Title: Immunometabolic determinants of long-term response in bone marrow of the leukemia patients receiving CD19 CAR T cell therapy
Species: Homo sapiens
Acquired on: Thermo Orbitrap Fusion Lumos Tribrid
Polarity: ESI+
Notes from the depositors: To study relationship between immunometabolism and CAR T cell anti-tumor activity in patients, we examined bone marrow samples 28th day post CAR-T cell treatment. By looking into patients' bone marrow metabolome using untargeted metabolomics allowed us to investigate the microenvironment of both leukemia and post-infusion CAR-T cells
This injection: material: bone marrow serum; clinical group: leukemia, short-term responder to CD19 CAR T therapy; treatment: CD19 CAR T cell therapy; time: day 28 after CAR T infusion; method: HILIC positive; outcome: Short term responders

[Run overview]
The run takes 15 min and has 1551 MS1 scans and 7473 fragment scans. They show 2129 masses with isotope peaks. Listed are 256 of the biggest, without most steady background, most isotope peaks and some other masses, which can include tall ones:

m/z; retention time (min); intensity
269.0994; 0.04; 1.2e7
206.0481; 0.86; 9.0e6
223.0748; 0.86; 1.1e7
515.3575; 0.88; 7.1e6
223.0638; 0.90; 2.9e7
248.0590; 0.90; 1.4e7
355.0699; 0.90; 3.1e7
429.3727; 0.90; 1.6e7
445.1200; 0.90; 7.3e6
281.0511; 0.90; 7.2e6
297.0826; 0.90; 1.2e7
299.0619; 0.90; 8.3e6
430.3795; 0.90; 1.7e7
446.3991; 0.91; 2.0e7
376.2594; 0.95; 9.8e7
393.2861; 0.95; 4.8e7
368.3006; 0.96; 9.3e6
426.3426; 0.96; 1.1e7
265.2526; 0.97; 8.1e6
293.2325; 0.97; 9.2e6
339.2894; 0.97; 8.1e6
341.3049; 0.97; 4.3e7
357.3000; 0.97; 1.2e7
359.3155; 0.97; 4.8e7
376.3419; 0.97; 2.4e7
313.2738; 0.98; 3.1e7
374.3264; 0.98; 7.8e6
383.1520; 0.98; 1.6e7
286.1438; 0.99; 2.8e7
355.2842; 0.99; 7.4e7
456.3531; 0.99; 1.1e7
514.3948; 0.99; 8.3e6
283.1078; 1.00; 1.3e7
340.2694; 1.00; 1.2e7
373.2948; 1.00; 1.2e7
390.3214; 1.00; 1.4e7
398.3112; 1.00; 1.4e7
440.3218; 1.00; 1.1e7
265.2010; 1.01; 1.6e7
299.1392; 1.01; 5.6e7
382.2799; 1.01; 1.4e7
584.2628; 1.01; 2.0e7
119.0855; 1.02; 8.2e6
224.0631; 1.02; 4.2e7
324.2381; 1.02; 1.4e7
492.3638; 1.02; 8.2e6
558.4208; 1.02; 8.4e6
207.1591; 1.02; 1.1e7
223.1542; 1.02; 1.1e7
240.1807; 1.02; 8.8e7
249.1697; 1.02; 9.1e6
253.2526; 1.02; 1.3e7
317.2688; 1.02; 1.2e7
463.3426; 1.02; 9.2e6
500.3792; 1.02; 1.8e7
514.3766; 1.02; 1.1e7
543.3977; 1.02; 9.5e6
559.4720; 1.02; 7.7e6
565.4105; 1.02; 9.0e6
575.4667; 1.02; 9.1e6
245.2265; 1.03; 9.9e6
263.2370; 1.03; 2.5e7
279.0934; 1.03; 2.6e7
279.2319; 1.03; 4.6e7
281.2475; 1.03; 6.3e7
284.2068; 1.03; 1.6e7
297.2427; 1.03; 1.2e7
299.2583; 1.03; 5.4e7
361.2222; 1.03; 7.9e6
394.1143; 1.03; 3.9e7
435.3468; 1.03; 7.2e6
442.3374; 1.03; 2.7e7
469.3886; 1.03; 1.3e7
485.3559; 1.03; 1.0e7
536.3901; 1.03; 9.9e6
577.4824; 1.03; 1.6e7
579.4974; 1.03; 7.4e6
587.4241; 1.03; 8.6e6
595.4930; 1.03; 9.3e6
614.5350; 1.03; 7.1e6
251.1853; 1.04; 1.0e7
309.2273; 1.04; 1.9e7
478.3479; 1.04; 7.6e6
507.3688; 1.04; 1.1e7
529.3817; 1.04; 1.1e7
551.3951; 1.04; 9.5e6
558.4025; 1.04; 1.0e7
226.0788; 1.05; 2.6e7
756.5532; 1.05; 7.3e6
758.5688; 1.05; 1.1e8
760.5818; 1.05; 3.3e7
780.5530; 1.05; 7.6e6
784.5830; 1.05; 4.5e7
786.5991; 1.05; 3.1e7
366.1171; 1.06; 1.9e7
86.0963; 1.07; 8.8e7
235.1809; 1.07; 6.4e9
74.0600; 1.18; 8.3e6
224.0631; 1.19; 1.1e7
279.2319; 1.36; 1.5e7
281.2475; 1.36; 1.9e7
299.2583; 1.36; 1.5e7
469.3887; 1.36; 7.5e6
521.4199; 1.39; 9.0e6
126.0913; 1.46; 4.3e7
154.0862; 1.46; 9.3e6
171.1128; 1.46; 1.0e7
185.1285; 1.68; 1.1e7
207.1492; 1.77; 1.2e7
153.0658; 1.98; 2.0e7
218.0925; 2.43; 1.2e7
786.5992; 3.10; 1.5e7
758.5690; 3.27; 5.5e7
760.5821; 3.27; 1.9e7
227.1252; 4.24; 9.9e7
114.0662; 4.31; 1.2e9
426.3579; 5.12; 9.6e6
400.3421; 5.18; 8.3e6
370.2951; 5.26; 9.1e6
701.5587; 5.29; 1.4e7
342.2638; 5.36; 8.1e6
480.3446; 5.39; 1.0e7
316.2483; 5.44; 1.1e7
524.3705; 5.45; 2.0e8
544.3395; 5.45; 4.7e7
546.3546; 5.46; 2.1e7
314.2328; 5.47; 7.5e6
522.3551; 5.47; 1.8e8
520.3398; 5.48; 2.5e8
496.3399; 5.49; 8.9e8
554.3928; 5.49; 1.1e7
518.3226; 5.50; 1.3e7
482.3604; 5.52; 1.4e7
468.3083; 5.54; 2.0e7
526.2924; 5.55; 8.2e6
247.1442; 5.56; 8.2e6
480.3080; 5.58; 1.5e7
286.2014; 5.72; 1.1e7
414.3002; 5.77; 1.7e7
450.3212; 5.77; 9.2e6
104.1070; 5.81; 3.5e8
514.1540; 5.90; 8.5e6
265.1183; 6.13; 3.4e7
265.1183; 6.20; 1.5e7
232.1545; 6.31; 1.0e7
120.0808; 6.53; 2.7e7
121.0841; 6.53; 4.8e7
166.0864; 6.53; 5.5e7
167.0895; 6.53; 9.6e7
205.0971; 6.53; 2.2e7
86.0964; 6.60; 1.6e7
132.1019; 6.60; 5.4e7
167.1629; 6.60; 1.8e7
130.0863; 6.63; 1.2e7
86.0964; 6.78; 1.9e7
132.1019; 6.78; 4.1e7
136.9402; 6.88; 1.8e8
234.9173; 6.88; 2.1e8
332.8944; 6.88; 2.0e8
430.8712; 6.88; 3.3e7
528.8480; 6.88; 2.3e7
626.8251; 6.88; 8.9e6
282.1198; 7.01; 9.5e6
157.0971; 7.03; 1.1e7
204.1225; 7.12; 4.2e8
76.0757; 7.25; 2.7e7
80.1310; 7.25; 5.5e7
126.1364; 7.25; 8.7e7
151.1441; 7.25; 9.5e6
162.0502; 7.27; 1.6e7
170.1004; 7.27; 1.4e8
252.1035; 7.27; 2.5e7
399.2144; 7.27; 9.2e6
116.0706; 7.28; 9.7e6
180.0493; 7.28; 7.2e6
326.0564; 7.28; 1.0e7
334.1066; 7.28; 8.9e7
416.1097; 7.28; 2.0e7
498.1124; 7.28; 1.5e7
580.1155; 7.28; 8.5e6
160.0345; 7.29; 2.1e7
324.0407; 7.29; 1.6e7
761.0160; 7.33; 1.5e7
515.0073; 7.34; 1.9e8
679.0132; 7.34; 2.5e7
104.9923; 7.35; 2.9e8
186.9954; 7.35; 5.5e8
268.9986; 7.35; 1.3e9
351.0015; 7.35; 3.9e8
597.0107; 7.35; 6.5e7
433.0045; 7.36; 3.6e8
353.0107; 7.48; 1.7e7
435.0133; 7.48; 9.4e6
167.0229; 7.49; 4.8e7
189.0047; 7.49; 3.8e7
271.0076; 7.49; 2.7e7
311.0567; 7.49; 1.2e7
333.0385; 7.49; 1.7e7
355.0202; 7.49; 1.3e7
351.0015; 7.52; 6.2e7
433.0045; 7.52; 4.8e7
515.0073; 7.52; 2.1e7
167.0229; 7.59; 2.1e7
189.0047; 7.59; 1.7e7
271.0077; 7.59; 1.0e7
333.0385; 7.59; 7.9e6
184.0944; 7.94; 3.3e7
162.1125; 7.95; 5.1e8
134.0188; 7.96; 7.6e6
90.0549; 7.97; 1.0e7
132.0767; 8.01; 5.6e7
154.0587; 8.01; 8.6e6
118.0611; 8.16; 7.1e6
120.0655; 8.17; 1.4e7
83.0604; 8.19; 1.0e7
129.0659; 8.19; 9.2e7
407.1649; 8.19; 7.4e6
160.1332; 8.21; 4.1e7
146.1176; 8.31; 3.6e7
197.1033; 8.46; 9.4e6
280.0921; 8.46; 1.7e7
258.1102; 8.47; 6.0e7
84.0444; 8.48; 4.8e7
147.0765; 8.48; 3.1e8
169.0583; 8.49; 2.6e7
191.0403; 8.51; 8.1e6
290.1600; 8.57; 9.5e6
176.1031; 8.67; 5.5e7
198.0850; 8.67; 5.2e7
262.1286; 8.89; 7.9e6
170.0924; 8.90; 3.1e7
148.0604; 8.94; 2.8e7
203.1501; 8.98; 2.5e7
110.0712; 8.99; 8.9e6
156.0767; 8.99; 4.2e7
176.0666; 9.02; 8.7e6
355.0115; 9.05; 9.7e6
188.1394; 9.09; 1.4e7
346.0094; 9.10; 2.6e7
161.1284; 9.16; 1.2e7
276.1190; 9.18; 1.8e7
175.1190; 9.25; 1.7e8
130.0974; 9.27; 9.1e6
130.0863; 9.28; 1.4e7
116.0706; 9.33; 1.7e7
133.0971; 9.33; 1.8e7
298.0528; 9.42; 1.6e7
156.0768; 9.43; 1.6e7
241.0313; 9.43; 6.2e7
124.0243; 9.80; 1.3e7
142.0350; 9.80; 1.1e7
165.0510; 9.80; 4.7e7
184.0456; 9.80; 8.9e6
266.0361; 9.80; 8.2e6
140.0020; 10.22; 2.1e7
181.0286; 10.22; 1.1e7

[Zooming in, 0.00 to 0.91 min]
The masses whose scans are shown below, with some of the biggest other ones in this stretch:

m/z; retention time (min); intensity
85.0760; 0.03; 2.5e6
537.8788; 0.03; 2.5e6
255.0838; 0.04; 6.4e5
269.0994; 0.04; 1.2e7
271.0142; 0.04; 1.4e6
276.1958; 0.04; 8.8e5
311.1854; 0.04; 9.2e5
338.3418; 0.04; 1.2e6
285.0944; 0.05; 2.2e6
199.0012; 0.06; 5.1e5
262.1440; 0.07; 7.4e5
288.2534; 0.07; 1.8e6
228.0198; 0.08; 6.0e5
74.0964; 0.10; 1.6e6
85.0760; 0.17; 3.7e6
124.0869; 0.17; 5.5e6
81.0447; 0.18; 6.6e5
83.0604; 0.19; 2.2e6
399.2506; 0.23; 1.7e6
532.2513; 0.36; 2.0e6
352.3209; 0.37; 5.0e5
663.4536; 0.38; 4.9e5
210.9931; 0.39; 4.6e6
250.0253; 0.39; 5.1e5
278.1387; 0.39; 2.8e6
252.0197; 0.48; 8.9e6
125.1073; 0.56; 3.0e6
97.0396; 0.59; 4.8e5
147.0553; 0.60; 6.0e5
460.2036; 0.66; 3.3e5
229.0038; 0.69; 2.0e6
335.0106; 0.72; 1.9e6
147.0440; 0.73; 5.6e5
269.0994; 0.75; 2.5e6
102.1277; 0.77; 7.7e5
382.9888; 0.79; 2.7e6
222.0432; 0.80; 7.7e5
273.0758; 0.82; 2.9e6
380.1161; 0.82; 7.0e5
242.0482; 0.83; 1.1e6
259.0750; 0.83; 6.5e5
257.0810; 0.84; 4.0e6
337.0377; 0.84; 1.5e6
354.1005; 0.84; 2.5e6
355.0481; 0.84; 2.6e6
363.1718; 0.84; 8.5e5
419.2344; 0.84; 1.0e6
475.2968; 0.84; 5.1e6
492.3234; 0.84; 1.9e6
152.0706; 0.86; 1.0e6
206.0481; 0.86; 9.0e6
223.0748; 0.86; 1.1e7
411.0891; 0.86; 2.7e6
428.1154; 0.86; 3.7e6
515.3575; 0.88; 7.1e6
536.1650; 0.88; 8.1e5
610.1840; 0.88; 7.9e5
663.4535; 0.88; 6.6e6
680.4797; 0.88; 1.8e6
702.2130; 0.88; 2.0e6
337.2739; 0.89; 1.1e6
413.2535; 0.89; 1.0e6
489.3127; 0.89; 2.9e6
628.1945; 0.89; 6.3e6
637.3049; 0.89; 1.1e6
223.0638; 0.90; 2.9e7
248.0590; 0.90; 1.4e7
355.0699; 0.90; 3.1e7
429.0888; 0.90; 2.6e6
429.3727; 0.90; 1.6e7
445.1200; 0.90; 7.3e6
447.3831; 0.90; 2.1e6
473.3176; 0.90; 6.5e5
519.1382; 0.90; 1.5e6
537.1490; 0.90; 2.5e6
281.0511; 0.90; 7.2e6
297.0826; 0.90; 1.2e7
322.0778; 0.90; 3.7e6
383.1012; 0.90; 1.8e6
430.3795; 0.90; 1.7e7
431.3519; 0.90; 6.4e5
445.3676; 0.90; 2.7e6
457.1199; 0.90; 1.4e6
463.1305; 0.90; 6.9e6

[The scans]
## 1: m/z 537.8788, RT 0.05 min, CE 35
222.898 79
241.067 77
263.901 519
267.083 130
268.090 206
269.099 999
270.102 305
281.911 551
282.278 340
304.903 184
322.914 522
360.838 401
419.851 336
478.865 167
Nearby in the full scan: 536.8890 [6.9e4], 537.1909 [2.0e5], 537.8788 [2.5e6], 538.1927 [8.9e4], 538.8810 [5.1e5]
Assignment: Reads as inorganic or metal-containing ion. This scan alone may not settle the call.

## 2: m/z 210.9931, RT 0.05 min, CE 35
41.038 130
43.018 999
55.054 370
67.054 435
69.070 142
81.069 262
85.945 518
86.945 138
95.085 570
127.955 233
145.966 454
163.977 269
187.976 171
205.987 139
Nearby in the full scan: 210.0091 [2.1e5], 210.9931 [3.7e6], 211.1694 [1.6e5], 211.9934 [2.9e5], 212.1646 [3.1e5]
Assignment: Formula: undetermined. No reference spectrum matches.

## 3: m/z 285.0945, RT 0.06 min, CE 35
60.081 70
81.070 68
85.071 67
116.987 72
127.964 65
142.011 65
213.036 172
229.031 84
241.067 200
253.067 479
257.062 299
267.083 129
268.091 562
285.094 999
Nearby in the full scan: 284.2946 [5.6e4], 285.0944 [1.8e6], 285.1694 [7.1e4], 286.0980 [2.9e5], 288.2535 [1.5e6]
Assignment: Losses from the precursor: H2O to 267.083, C2H4 to 257.062, CH4O to 253.067, C4H8 to 229.031. Low-mass fragments fit 81.070 C6H9+, 60.081 C3H10N+. Formula: undetermined. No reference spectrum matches.

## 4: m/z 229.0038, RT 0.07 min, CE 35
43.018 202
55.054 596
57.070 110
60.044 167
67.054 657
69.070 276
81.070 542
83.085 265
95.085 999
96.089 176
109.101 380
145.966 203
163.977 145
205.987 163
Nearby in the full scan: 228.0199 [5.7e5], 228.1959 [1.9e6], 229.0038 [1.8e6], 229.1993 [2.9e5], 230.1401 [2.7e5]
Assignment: Formula: undetermined. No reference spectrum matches.

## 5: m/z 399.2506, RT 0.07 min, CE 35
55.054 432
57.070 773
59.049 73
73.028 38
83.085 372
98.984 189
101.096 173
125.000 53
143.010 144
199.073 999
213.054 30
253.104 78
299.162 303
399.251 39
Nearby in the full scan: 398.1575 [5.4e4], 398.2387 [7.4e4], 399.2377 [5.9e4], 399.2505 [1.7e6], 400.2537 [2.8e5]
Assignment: [M+H]+ of C18H39O7P; best candidate, uncertain: Tri(butoxyethyl)phosphate, CCCCOCCOP(=O)(OCCOCCCC)OCCOCCCC. Likely class: Organic phosphoric acids and derivatives.
Ranked candidates for C18H39O7P [M+H]+:
  Tri(butoxyethyl)phosphate, CCCCOCCOP(=O)(OCCOCCCC)OCCOCCCC, p=54%
  none of these, p=46%
Assigned peaks:
  m/z 399.251 precursor
  m/z 199.073 C6H16O5P+
  m/z 143.010 C2H8O5P+
  m/z 125.000 C2H6O4P+
  m/z 101.096 C6H13O+
  m/z 98.984 H4O4P+
  m/z 83.085 C6H11+
  m/z 59.049 C3H7O+
  m/z 57.070 C4H9+
  m/z 55.054 C4H7+

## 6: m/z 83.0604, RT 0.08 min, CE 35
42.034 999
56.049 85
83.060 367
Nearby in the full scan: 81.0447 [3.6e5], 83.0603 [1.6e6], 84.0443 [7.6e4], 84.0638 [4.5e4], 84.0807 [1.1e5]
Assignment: Composition C4H7N2+; not identified further.
Assigned peaks:
  m/z 83.060 precursor
  m/z 56.049 C3H6N+ (HCN lost)
  m/z 42.034 C2H4N+ (C2H3N lost)

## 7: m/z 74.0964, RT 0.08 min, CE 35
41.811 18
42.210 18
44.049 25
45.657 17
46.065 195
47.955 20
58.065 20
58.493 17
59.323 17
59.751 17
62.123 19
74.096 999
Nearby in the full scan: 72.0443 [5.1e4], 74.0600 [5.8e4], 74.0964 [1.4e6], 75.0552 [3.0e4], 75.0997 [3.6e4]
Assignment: Composition C4H12N+; not identified further. Likely class: Organonitrogen compounds. Possibly formed in the source.
Assigned peaks:
  m/z 74.096 precursor
  m/z 58.065 C3H8N+ (CH4 lost)
  m/z 46.065 C2H8N+ (C2H4 lost)
  m/z 44.049 C2H6N+ (C2H6 lost)

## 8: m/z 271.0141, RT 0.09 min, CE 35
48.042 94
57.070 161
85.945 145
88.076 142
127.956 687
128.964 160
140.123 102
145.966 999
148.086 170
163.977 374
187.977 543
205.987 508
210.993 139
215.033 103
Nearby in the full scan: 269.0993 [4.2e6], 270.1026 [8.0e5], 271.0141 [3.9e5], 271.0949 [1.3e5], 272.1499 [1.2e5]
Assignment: Reads as inorganic or metal-containing ion.

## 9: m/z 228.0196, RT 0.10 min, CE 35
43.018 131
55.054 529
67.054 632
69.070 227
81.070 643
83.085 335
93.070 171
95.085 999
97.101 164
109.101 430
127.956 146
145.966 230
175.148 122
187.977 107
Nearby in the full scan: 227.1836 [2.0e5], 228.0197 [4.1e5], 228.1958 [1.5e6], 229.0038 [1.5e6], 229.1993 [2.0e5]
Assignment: Formula: undetermined. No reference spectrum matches. The spectrum may be mixed.

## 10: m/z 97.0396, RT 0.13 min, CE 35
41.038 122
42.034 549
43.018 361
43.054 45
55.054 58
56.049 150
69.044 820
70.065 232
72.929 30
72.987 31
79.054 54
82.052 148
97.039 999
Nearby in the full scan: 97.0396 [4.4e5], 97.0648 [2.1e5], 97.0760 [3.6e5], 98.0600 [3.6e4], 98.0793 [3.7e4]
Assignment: Likely formula C4H4N2O ([M+H]+, ion C4H5N2O+). The spectrum may be mixed.
Ranked candidates for C4H4N2O [M+H]+:
  1H-imidazole-5-carbaldehyde, O=Cc1cnc[nH]1, p=9%
  Pyrimidone, Oc1ncccn1, p=3%
  none of these, p=88%
Assigned peaks:
  m/z 97.039 precursor
  m/z 69.044 C3H5N2+ (CO lost)
  m/z 43.018 C2H3O+ (C2H2N2 lost)
  m/z 42.034 C2H4N+ (C2HNO lost)
  m/z 41.038 C3H5+ (CN2O lost)

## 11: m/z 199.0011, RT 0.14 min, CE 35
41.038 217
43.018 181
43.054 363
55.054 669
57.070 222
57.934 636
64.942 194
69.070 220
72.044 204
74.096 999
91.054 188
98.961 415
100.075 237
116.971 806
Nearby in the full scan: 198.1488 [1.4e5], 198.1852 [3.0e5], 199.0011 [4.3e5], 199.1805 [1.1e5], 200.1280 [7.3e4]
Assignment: Reads as nickel adduct ion (NiC6H9N2O2+).

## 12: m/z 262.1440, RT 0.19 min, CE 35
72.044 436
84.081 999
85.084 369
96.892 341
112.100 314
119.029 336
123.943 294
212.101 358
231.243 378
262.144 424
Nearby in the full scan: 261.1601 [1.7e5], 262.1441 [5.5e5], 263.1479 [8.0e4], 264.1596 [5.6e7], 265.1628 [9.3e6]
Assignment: Best ion formula, uncertain: C15H20NO3+. This scan alone may not settle the call. Much of the strong signal is not assigned to this ion.

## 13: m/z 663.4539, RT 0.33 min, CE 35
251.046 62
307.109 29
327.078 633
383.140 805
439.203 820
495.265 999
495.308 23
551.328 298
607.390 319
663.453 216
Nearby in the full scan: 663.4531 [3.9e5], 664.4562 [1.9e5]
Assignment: Likely Tris(2,4-di-tert-butylphenyl)phosphate, CC(C)(C)c1ccc(OP(=O)(Oc2ccc(C(C)(C)C)cc2C(C)(C)C)Oc2ccc(C(C)(C)C)cc2C(C)(C)C)c(C(C)(C)C)c1 or a close isomer (C42H63O4P, [M+H]+). Likely class: Organic phosphoric acids and derivatives.
Ranked candidates for C42H63O4P [M+H]+:
  Tris(2,4-di-tert-butylphenyl)phosphate, CC(C)(C)c1ccc(OP(=O)(Oc2ccc(C(C)(C)C)cc2C(C)(C)C)Oc2ccc(C(C)(C)C)cc2C(C)(C)C)c(C(C)(C)C)c1, p=31%
  tris(3,5-ditert-butylphenyl) phosphate, CC(C)(C)c1cc(OP(=O)(Oc2cc(C(C)(C)C)cc(C(C)(C)C)c2)Oc2cc(C(C)(C)C)cc(C(C)(C)C)c2)cc(C(C)(C)C)c1, p=5%
  tris[2-(2,4,4-trimethylpentan-2-yl)phenyl] phosphate, CC(C)(C)CC(C)(C)c1ccccc1OP(=O)(Oc1ccccc1C(C)(C)CC(C)(C)C)Oc1ccccc1C(C)(C)CC(C)(C)C, p=5%
  none of these, p=59%
Assigned peaks:
  m/z 663.453 precursor
  m/z 607.390 C38H56O4P+ (C4H8 lost)
  m/z 551.328 C34H48O4P+
  m/z 495.265 C30H40O4P+
  m/z 439.203 C26H32O4P+
  m/z 383.140 C22H24O4P+
  m/z 327.078 C18H16O4P+
  m/z 251.046 C12H12O4P+

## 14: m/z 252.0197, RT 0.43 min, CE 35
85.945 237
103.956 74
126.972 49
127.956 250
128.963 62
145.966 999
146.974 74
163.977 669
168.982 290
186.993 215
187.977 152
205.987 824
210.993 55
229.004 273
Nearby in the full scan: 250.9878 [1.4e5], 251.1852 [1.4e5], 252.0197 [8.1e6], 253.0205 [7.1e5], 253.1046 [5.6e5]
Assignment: Reads as inorganic or metal-containing ion.

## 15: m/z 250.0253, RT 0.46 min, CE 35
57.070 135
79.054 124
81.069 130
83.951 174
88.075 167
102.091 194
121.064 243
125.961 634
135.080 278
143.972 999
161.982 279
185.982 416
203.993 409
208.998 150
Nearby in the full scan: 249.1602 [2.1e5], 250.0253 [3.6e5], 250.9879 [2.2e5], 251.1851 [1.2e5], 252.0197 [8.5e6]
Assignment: Reads as inorganic or metal-containing ion.

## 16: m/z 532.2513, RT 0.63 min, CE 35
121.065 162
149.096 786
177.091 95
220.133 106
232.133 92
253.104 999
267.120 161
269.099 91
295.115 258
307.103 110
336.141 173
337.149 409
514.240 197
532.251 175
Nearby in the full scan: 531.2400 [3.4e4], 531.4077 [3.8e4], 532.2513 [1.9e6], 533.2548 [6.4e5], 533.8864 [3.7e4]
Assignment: Formula candidates: C26H39NNaO9+, score 0.78. The first would be C26H39NO9 as [M+Na]+. Under C26H39NNaO9+: assigned ions: 514.240 C26H37NNaO8+, 337.149 C14H25O9+, 336.141 C15H23NNaO6+, 295.115 C13H20NaO6+, 269.099 C11H18NaO6+, 267.120 C12H20NaO5+, 253.104 C11H18NaO5+, 232.133 C14H18NO2+, 220.133 C13H18NO2+, 177.091 C11H13O2+, 149.096 C10H13O+, 121.065 C8H9O+. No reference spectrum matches.

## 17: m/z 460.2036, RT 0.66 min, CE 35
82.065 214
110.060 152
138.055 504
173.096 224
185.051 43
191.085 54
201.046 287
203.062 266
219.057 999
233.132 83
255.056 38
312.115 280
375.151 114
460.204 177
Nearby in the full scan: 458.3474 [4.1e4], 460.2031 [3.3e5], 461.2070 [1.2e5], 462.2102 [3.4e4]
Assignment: Low-mass fragments fit 138.055 C7H8NO2+, 110.060 C6H8NO+, 82.065 C5H8N+. Formula: undetermined. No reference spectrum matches.

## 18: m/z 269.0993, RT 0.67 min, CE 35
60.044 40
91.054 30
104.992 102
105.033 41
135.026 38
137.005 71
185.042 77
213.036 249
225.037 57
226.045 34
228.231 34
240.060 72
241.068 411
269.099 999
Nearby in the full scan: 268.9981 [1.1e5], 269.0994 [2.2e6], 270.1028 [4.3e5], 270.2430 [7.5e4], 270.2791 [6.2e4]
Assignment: Likely 2,4-Diethyl-thioxanthen-9-one, CCc1cc(CC)c2sc3ccccc3c(=O)c2c1 or a close isomer (C17H16OS, [M+H]+). Likely class: Benzothiophenes.
Ranked candidates for C17H16OS [M+H]+:
  2,4-Diethyl-thioxanthen-9-one, CCc1cc(CC)c2sc3ccccc3c(=O)c2c1, p=44%
  none of these, p=56%
Assigned peaks:
  m/z 269.099 precursor
  m/z 241.068 C15H13OS+ (C2H4 lost)
  m/z 240.060 C15H12OS+•
  m/z 225.037 C14H9OS+ (C3H8 lost)
  m/z 213.036 C13H9OS+ (C4H8 lost)
  m/z 185.042 C12H9S+ (C5H8O lost)
  m/z 137.005 C7H5OS+
  m/z 135.026 C8H7S+
  m/z 105.033 C7H5O+
  m/z 91.054 C7H7+

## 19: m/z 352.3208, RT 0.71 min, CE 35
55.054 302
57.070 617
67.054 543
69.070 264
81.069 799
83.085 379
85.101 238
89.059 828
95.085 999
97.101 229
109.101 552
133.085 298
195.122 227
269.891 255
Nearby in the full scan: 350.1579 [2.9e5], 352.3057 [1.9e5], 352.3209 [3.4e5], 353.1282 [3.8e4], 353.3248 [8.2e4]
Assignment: Likely formula C22H38O2 ([M+NH4]+, ion C22H42NO2+).
Assigned peaks:
  m/z 109.101 C8H13+
  m/z 97.101 C7H13+
  m/z 95.085 C7H11+
  m/z 85.101 C6H13+
  m/z 83.085 C6H11+
  m/z 81.069 C6H9+
  m/z 69.070 C5H9+
  m/z 67.054 C5H7+
  m/z 57.070 C4H9+
  m/z 55.054 C4H7+

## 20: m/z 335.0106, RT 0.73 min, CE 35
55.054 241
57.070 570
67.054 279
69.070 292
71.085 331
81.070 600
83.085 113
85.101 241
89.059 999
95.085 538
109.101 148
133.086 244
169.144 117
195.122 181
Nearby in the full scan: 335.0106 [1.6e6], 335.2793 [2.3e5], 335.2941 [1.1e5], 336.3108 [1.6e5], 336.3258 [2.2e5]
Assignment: Low-mass fragments fit 133.086 C6H13O3+, 109.101 C8H13+, 95.085 C7H11+, 89.059 C4H9O2+, 85.101 C6H13+, 83.085 C6H11+, 81.070 C6H9+, 71.085 C5H11+, 69.070 C5H9+, 67.054 C5H7+, 57.070 C4H9+, 55.054 C4H7+. Commonly read as 133.086 (polyethylene glycol unit), 89.059 (polyethylene glycol unit), though other structures fit. Formula: undetermined. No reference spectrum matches.

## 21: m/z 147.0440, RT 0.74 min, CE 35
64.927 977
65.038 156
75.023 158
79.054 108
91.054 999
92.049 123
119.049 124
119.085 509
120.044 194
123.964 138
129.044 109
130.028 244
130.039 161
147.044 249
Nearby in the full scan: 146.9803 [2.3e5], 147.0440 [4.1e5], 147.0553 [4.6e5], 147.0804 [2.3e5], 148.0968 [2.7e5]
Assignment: Best ion formula, uncertain: C9H7O2+. The call may need more than this one scan. The spectrum may be mixed.

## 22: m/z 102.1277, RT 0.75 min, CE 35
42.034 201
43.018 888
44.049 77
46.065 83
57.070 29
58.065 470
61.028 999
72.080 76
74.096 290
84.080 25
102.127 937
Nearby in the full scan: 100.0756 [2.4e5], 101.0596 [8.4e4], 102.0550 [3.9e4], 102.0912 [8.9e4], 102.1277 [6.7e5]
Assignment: Composition C6H16N+; not identified further.

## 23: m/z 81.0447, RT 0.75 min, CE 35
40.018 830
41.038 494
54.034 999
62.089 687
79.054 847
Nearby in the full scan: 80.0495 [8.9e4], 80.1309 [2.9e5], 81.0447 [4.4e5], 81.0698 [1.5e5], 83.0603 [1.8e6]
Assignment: Composition C4H5N2+; not identified further.
Assigned peaks:
  m/z 54.034 C3H4N+ (HCN lost)
  m/z 41.038 C3H5+ (CN2 lost)
  m/z 40.018 C2H2N+ (C2H3N lost)

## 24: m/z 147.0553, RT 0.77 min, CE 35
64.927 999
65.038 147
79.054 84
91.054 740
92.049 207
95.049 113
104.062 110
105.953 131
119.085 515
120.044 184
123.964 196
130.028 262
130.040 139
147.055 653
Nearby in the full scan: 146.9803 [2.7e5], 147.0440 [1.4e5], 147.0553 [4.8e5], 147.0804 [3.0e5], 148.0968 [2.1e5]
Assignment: Likely formula C8H6N2O ([M+H]+, ion C8H7N2O+). The spectrum may be mixed.

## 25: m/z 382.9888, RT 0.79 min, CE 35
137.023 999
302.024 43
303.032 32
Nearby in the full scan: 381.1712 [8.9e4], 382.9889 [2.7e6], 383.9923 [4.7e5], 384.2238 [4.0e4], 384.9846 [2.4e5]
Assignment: Formula candidates: C15H11O8S2+, score 0.44; C9H12NaO13S+, score 0.08. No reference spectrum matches.

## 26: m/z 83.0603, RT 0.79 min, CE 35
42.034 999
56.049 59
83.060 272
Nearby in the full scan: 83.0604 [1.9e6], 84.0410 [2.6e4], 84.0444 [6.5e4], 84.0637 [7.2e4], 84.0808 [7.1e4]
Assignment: Composition C4H7N2+; not identified further.
Assigned peaks:
  m/z 83.060 precursor
  m/z 56.049 C3H6N+ (HCN lost)
  m/z 42.034 C2H4N+ (C2H3N lost)

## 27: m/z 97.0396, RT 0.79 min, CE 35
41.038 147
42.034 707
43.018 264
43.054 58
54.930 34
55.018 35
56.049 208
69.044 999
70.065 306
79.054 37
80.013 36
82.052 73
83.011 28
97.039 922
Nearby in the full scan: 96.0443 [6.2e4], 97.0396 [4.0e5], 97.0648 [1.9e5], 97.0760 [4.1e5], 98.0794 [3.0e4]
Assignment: Likely formula C4H4N2O ([M+H]+, ion C4H5N2O+). The spectrum may be mixed.
Ranked candidates for C4H4N2O [M+H]+:
  1H-imidazole-5-carbaldehyde, O=Cc1cnc[nH]1, p=9%
  Pyrimidone, Oc1ncccn1, p=3%
  none of these, p=88%
Assigned peaks:
  m/z 97.039 precursor
  m/z 69.044 C3H5N2+ (CO lost)
  m/z 43.018 C2H3O+ (C2H2N2 lost)
  m/z 42.034 C2H4N+ (C2HNO lost)
  m/z 41.038 C3H5+ (CN2O lost)

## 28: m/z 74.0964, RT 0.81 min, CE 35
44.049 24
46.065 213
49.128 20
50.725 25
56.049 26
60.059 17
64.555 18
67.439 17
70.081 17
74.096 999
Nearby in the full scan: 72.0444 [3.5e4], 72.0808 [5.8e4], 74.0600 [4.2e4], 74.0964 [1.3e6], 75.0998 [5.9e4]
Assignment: Composition C4H12N+; not identified further. Likely class: Organonitrogen compounds. Possibly formed in the source.
Assigned peaks:
  m/z 74.096 precursor
  m/z 46.065 C2H8N+ (C2H4 lost)
  m/z 44.049 C2H6N+ (C2H6 lost)

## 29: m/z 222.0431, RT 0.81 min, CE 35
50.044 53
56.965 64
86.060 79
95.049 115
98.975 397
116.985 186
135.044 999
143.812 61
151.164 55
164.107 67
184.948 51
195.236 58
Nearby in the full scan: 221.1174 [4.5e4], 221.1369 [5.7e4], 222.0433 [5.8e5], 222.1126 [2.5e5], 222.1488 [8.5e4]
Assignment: Low-mass fragments fit 95.049 C6H7O+, 86.060 C4H8NO+. Formula: undetermined. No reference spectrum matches.

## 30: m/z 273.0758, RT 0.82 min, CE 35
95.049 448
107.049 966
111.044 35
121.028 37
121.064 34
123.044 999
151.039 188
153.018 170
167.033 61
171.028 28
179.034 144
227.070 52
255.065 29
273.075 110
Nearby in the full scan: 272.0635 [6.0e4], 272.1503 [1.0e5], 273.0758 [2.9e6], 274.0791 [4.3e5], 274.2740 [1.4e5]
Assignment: [M+H]+ of C15H12O5; best candidate, uncertain: BIDD:ER0071, O=C1c2c(O)cc(O)cc2OCC1c1ccc(O)cc1. Likely class: Isoflavonoids.
Ranked candidates for C15H12O5 [M+H]+:
  BIDD:ER0071, O=C1c2c(O)cc(O)cc2OCC1c1ccc(O)cc1, p=51%
  6-Hydroxydihydrodaidzein, O=C1c2cc(O)c(O)cc2OCC1c1ccc(O)cc1, p=18%
  8-Hydroxydihydrodaidzein, O=C1c2ccc(O)c(O)c2OCC1c1ccc(O)cc1, p=5%
  7,8-dihydroxy-3-(4-hydroxyphenyl)-3,4-dihydrochromen-2-one, O=C1Oc2c(ccc(O)c2O)CC1c1ccc(O)cc1, p=4%
  none of these, p=22%
Assigned peaks:
  m/z 273.075 precursor
  m/z 227.070 C14H11O3+ (CH2O2 lost)
  m/z 179.034 C9H7O4+ (C6H6O lost)
  m/z 167.033 C8H7O4+
  m/z 153.018 C7H5O4+
  m/z 151.039 C8H7O3+
  m/z 123.044 C7H7O2+
  m/z 107.049 C7H7O+
  m/z 95.049 C6H7O+

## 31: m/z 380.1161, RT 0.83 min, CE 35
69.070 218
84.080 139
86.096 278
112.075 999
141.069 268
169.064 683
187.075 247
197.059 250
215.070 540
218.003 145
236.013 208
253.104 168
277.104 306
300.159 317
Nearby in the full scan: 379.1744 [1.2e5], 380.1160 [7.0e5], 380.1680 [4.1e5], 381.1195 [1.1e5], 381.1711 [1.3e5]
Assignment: Best ion formula, uncertain: C18H22NO6S+.
Ranked candidates for C18H21NO6S [M+H]+:
  O=C(C=CC=CC=Cc1ccc(OS(=O)(=O)O)c(O)c1)N1CCCCC1 (in silico), p=5%
  O=C(C=CC=CC=Cc1ccc(O)c(OS(=O)(=O)O)c1)N1CCCCC1 (in silico), p=5%
  none of these, p=90%
Assigned peaks:
  m/z 300.159 C18H22NO3+ (SO3 lost)
  m/z 253.104 C17H17S+
  m/z 236.013 C11H8O4S+•
  m/z 218.003 C11H6O3S+•
  m/z 215.070 C13H11O3+
  m/z 197.059 C13H9O2+
  m/z 187.075 C12H11O2+
  m/z 169.064 C12H9O+
  m/z 141.069 C11H9+
  m/z 112.075 C6H10NO+
  m/z 86.096 C5H12N+
  m/z 84.080 C5H10N+
  m/z 69.070 C5H9+

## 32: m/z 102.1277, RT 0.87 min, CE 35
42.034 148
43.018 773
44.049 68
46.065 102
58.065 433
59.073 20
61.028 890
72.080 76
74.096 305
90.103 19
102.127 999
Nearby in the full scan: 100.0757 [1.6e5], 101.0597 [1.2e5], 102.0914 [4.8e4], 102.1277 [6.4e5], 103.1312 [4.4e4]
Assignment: Composition C6H16N+; not identified further.

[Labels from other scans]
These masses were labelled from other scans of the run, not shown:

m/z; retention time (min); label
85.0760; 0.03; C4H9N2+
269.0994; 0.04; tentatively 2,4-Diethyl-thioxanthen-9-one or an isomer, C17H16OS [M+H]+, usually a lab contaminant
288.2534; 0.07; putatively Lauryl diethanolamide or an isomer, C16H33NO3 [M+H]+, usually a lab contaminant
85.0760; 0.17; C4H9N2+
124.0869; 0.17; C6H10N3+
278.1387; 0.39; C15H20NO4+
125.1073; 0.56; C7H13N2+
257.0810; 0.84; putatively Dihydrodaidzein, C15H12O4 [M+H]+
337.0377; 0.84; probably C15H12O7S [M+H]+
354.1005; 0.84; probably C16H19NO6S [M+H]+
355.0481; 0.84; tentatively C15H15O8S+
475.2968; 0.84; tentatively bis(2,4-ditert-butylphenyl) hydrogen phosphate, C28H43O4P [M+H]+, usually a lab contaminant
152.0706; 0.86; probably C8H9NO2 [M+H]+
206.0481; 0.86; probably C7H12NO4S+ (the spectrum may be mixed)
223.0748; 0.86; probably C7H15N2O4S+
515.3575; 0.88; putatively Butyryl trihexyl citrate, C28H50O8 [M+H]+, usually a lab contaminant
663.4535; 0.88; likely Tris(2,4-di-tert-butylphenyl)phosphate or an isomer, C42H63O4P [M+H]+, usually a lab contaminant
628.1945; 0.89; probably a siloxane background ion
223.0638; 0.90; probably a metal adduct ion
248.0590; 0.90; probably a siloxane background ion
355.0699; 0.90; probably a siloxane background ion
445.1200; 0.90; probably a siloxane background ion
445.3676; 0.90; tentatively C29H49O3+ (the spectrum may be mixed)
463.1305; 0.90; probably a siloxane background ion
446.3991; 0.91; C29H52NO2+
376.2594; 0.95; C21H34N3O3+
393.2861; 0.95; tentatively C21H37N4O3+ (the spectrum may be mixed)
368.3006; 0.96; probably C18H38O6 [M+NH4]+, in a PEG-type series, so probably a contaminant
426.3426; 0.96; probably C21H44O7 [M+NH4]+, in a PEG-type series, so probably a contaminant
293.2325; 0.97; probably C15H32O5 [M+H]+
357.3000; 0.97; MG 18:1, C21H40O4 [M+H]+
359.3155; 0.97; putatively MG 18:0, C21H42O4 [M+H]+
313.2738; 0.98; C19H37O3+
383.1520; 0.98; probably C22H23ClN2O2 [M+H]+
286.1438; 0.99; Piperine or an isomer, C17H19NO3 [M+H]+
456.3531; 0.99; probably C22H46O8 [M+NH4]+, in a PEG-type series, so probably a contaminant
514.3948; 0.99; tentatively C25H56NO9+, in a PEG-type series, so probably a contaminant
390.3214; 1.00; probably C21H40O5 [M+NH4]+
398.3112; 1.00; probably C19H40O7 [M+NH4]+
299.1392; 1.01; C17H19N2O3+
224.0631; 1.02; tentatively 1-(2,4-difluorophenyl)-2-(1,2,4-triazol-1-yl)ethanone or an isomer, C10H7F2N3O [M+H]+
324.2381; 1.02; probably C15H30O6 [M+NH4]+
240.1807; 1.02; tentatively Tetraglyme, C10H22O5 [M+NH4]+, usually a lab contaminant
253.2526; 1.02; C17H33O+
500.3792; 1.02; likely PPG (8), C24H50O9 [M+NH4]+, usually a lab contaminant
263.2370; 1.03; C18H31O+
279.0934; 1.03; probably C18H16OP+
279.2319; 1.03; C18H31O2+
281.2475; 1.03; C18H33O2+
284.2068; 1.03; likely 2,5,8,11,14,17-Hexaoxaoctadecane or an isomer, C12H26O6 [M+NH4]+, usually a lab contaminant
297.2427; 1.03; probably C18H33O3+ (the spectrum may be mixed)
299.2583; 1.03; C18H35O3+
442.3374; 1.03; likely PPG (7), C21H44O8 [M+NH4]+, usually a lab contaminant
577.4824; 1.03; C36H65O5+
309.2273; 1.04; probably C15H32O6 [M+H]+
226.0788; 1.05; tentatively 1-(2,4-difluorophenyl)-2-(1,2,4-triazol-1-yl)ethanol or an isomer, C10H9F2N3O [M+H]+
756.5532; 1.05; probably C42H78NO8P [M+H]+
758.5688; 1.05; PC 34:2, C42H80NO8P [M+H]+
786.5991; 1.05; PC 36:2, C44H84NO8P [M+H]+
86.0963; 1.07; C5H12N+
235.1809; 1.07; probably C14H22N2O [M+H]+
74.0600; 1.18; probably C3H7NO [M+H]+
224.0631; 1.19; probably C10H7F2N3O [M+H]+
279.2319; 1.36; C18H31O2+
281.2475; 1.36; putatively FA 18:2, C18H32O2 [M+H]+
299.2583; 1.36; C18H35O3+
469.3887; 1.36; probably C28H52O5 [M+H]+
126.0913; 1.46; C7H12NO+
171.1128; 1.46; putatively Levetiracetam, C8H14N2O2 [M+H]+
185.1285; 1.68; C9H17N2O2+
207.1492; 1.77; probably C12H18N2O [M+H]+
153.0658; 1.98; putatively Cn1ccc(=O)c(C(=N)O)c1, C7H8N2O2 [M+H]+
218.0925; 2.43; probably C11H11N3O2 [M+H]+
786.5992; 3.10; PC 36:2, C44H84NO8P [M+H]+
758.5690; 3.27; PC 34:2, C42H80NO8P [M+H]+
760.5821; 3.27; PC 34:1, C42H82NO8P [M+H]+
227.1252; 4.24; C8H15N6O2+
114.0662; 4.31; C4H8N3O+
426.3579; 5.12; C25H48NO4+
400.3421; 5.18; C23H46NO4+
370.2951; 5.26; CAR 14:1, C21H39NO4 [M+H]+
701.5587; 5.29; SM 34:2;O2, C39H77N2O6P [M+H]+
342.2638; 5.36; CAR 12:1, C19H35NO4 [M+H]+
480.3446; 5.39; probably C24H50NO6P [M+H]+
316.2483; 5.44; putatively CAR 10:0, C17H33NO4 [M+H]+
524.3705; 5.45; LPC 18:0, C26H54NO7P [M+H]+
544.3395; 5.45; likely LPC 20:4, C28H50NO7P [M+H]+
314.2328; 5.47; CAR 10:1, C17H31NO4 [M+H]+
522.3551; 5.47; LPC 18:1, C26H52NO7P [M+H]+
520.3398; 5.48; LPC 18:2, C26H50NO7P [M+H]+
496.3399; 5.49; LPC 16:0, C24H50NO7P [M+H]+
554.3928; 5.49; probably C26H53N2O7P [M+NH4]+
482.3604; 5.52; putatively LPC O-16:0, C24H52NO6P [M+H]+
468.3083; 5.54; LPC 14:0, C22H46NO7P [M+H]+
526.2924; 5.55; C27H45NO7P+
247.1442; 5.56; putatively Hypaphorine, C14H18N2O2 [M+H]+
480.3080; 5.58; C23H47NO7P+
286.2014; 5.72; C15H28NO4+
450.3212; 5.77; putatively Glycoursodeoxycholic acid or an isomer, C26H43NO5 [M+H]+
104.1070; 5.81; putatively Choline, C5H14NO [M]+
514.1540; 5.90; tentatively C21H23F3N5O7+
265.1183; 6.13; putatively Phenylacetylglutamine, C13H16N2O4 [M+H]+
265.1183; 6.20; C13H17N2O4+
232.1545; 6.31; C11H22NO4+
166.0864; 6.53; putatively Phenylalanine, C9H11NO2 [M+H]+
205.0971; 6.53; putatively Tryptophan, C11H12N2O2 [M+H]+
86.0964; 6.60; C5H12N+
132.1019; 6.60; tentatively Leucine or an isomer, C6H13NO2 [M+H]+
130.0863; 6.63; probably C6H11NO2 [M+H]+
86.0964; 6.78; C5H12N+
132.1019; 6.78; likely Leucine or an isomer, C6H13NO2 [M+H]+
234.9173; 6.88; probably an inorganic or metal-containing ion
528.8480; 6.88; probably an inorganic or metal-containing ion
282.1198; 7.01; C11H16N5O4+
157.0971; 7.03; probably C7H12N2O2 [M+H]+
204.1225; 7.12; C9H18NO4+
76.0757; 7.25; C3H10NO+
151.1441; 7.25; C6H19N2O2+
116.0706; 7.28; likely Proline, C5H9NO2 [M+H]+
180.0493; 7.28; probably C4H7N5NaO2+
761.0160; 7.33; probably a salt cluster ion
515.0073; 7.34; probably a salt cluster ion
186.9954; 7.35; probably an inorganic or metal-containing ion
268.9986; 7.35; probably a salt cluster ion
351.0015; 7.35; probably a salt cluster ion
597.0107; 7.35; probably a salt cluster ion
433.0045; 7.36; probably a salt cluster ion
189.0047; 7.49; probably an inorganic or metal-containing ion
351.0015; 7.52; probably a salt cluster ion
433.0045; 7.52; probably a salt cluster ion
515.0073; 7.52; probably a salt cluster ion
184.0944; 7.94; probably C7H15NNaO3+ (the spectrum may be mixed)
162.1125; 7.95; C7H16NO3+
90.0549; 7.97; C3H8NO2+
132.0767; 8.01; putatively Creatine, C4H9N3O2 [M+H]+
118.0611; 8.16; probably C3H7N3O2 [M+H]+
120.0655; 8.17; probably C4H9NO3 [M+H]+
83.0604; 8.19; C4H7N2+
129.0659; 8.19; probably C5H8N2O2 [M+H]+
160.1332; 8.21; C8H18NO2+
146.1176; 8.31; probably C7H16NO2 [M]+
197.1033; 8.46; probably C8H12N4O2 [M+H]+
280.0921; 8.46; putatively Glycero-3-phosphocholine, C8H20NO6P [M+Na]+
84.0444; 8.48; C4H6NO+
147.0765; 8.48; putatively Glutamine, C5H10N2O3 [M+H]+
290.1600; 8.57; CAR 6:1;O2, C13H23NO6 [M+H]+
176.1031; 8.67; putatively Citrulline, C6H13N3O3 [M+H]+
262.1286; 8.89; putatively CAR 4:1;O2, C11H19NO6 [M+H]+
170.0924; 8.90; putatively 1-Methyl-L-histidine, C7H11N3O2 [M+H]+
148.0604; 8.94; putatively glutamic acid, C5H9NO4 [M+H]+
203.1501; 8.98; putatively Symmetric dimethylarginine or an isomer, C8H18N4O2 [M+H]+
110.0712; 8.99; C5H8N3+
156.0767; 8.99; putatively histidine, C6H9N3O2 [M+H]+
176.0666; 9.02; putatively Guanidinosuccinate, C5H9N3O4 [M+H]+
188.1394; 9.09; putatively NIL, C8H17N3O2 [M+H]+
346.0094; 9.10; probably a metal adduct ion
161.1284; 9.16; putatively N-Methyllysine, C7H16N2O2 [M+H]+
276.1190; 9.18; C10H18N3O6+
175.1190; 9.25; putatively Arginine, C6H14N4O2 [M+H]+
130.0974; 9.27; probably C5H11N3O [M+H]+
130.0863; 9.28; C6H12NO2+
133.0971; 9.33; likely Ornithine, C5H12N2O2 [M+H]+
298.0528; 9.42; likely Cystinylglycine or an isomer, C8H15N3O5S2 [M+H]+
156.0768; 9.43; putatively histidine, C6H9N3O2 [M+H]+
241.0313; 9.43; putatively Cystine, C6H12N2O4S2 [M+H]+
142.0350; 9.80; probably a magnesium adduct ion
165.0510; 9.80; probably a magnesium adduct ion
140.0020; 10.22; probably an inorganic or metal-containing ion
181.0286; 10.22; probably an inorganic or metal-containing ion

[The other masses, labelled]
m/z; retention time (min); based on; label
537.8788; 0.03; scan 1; probably an inorganic or metal-containing ion
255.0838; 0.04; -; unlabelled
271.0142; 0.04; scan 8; probably an inorganic or metal-containing ion
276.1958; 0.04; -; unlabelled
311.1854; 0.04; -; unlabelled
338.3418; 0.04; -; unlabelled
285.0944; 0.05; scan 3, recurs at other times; unlabelled (perhaps background, or a peak's tail)
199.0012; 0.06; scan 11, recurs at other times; probably a nickel adduct ion (perhaps background, or a peak's tail)
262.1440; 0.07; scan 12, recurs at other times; tentatively C15H20NO3+ (the spectrum may be mixed) (perhaps background, or a peak's tail)
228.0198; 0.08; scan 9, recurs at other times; unlabelled (perhaps background, or a peak's tail)
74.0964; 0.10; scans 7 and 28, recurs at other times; C4H12N+ (perhaps background, or a peak's tail)
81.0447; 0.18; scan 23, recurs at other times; C4H5N2+ (perhaps background, or a peak's tail)
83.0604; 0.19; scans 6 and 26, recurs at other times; C4H7N2+ (perhaps background, or a peak's tail)
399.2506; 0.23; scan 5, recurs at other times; tentatively Tri(butoxyethyl)phosphate, C18H39O7P [M+H]+, usually a lab contaminant (perhaps background, or a peak's tail)
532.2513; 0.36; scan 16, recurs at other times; unlabelled (perhaps background, or a peak's tail)
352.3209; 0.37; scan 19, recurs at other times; probably C22H38O2 [M+NH4]+ (perhaps background, or a peak's tail)
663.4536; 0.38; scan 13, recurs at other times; likely Tris(2,4-di-tert-butylphenyl)phosphate or an isomer, C42H63O4P [M+H]+, usually a lab contaminant (perhaps background, or a peak's tail)
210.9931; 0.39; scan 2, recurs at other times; unlabelled (perhaps background, or a peak's tail)
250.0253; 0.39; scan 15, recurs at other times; probably an inorganic or metal-containing ion (perhaps background, or a peak's tail)
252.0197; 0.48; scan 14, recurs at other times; probably an inorganic or metal-containing ion (perhaps background, or a peak's tail)
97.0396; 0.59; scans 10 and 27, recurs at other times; probably C4H4N2O [M+H]+ (the spectrum may be mixed) (perhaps background, or a peak's tail)
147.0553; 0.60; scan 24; probably C8H6N2O [M+H]+ (the spectrum may be mixed)
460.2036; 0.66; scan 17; unlabelled
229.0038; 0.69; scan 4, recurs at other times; unlabelled (perhaps background, or a peak's tail)
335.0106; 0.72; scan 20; unlabelled
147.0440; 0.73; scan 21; tentatively C9H7O2+ (the spectrum may be mixed)
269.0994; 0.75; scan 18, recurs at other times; likely 2,4-Diethyl-thioxanthen-9-one or an isomer, C17H16OS [M+H]+, usually a lab contaminant (perhaps background, or a peak's tail)
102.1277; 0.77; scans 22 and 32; probably C6H16N+
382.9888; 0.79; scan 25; unlabelled
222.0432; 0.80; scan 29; unlabelled
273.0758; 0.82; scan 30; tentatively BIDD:ER0071, C15H12O5 [M+H]+
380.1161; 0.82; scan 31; tentatively C18H22NO6S+
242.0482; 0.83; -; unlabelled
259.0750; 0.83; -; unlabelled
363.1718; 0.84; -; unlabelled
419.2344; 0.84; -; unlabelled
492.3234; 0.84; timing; probably [M+NH4]+ of the molecule that gives 475.2968 (C28H43O4P), usually a lab contaminant
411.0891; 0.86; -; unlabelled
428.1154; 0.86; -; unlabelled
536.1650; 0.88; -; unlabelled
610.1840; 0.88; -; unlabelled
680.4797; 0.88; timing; probably [M+NH4]+ of the molecule that gives 663.4535 (likely Tris(2,4-di-tert-butylphenyl)phosphate or an isomer), usually a lab contaminant
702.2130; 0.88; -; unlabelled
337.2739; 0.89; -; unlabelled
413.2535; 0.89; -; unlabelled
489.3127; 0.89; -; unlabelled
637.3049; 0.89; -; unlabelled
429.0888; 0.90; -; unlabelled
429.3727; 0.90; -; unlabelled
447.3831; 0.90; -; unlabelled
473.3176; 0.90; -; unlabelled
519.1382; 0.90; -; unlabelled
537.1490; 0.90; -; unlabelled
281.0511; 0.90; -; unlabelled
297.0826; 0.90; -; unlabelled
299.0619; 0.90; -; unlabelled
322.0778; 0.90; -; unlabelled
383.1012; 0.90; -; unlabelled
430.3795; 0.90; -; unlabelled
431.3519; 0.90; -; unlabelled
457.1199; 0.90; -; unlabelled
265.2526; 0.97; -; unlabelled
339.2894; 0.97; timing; probably [M+H-H2O]+ of the molecule that gives 357.3000 (MG 18:1)
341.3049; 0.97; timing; probably [M+H-H2O]+ of the molecule that gives 359.3155 (putatively MG 18:0)
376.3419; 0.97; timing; probably [M+NH4]+ of the molecule that gives 359.3155 (putatively MG 18:0)
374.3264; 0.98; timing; probably [M+NH4]+ of the molecule that gives 357.3000 (MG 18:1)
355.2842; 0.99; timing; probably [M+H-H2O]+ of the molecule that gives 390.3214 (C21H40O5)
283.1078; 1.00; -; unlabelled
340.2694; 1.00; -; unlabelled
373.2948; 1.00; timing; probably [M+H]+ of the molecule that gives 390.3214 (C21H40O5)
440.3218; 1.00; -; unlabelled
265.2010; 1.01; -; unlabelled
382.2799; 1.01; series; likely an ethoxylated polymer, in a series with steps of C2H4O
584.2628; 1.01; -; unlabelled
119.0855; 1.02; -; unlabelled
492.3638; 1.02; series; likely an ethoxylated polymer, in a series with steps of C2H4O
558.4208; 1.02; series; likely an ethoxylated polymer, in a series with steps of C2H4O
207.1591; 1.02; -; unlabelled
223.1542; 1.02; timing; probably [M+H]+ of the molecule that gives 240.1807 (tentatively Tetraglyme), usually a lab contaminant
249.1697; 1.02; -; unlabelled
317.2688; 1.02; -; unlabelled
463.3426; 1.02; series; likely an ethoxylated polymer, in a series with steps of C2H4O
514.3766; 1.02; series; likely an ethoxylated polymer, in a series with steps of C2H4O
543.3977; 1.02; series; likely an ethoxylated polymer, in a series with steps of C2H4O
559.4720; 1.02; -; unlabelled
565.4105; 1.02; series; likely an ethoxylated polymer, in a series with steps of C2H4O
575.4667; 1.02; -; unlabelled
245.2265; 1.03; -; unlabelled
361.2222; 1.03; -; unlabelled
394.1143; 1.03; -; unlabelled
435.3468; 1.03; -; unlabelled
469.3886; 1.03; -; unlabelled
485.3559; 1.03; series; likely an ethoxylated polymer, in a series with steps of C2H4O
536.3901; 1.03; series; likely an ethoxylated polymer, in a series with steps of C2H4O
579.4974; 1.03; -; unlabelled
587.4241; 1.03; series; likely an ethoxylated polymer, in a series with steps of C2H4O
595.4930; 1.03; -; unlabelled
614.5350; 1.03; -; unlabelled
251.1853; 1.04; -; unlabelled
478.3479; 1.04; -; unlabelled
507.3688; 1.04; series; likely an ethoxylated polymer, in a series with steps of C2H4O
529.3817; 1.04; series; likely an ethoxylated polymer, in a series with steps of C2H4O
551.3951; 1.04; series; likely an ethoxylated polymer, in a series with steps of C2H4O
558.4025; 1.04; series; likely an ethoxylated polymer, in a series with steps of C2H4O
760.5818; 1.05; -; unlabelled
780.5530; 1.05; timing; probably [M+Na]+ of the molecule that gives 758.5688 (PC 34:2)
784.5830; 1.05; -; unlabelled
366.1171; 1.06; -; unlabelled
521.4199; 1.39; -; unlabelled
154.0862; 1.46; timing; probably [M+H-NH3]+ of the molecule that gives 171.1128 (putatively Levetiracetam)
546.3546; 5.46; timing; probably [M+Na]+ of the molecule that gives 524.3705 (LPC 18:0)
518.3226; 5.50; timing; probably [M+Na]+ of the molecule that gives 496.3399 (LPC 16:0)
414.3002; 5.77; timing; probably [M+H-2H2O]+ of the molecule that gives 450.3212 (putatively Glycoursodeoxycholic acid or an isomer)
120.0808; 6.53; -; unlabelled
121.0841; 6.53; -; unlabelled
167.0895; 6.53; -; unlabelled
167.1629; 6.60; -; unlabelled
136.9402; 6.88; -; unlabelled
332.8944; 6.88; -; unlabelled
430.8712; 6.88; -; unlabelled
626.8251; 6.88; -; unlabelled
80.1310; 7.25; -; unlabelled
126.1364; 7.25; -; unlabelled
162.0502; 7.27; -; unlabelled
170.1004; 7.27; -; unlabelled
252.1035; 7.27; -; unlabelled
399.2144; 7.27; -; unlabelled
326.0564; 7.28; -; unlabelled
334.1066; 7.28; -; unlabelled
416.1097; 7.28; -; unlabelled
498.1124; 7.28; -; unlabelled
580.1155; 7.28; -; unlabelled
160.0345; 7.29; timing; probably [M+2Na-H]+ of the molecule that gives 116.0706 (likely Proline)
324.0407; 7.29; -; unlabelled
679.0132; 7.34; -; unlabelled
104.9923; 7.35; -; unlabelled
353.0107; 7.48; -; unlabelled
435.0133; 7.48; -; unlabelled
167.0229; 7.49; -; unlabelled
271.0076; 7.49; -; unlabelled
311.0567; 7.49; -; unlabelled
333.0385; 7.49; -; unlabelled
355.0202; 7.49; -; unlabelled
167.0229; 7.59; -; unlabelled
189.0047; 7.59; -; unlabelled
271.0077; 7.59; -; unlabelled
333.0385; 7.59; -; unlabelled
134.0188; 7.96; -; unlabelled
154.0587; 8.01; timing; probably [M+Na]+ of the molecule that gives 132.0767 (putatively Creatine)
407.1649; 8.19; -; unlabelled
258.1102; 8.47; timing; probably [M+H]+ of the molecule that gives 280.0921 (putatively Glycero-3-phosphocholine)
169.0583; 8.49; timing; probably [M+Na]+ of the molecule that gives 147.0765 (putatively Glutamine)
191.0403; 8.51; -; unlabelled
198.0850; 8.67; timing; probably [M+Na]+ of the molecule that gives 176.1031 (putatively Citrulline)
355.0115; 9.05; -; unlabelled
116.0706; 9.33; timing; probably [M+H-NH3]+ of the molecule that gives 133.0971 (likely Ornithine)
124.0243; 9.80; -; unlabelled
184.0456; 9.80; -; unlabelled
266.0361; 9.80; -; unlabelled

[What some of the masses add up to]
- At 0.84 min, 2 masses probably come from one molecule, tentatively bis(2,4-ditert-butylphenyl) hydrogen phosphate (C28H43O4P), usually a lab contaminant: 475.2968 [M+H]+ and 492.3234 [M+NH4]+.
- At 0.88 min, 2 masses probably come from one molecule, likely Tris(2,4-di-tert-butylphenyl)phosphate or an isomer (C42H63O4P), usually a lab contaminant: 663.4535 [M+H]+ and 680.4797 [M+NH4]+.
- At 0.97 min, 3 masses probably come from one molecule, putatively MG 18:0 (C21H42O4): 359.3155 [M+H]+, 376.3419 [M+NH4]+ and 341.3049 [M+H-H2O]+.
- At 0.97 min, 3 masses probably come from one molecule, MG 18:1 (C21H40O4): 357.3000 [M+H]+, 374.3264 [M+NH4]+ and 339.2894 [M+H-H2O]+.
- At 1.00 min, 3 masses probably come from one molecule, C21H40O5: 390.3214 [M+NH4]+, 373.2948 [M+H]+ and 355.2842 [M+H-H2O]+.
- At 1.02 min, 2 masses probably come from one molecule, tentatively Tetraglyme (C10H22O5), usually a lab contaminant: 240.1807 [M+NH4]+ and 223.1542 [M+H]+.
- At 1.05 min, 2 masses probably come from one molecule, PC 34:2 (C42H80NO8P): 758.5688 [M+H]+ and 780.5530 [M+Na]+.
- At 1.46 min, 2 masses probably come from one molecule, putatively Levetiracetam (C8H14N2O2): 171.1128 [M+H]+ and 154.0862 [M+H-NH3]+.
- At 5.45 min, 2 masses probably come from one molecule, LPC 18:0 (C26H54NO7P): 524.3705 [M+H]+ and 546.3546 [M+Na]+.
- At 5.49 min, 2 masses probably come from one molecule, LPC 16:0 (C24H50NO7P): 496.3399 [M+H]+ and 518.3226 [M+Na]+.
- At 5.77 min, 2 masses probably come from one molecule, putatively Glycoursodeoxycholic acid or an isomer (C26H43NO5): 450.3212 [M+H]+ and 414.3002 [M+H-2H2O]+.
- At 7.28 min, 2 masses probably come from one molecule, likely Proline (C5H9NO2): 116.0706 [M+H]+ and 160.0345 [M+2Na-H]+.
- At 8.01 min, 2 masses probably come from one molecule, putatively Creatine (C4H9N3O2): 132.0767 [M+H]+ and 154.0587 [M+Na]+.
- At 8.46 min, 2 masses probably come from one molecule, putatively Glycero-3-phosphocholine (C8H20NO6P): 280.0921 [M+Na]+ and 258.1102 [M+H]+.
- At 8.48 min, 2 masses probably come from one molecule, putatively Glutamine (C5H10N2O3): 147.0765 [M+H]+ and 169.0583 [M+Na]+.
- At 8.67 min, 2 masses probably come from one molecule, putatively Citrulline (C6H13N3O3): 176.1031 [M+H]+ and 198.0850 [M+Na]+.
- At 9.33 min, 2 masses probably come from one molecule, likely Ornithine (C5H12N2O2): 133.0971 [M+H]+ and 116.0706 [M+H-NH3]+.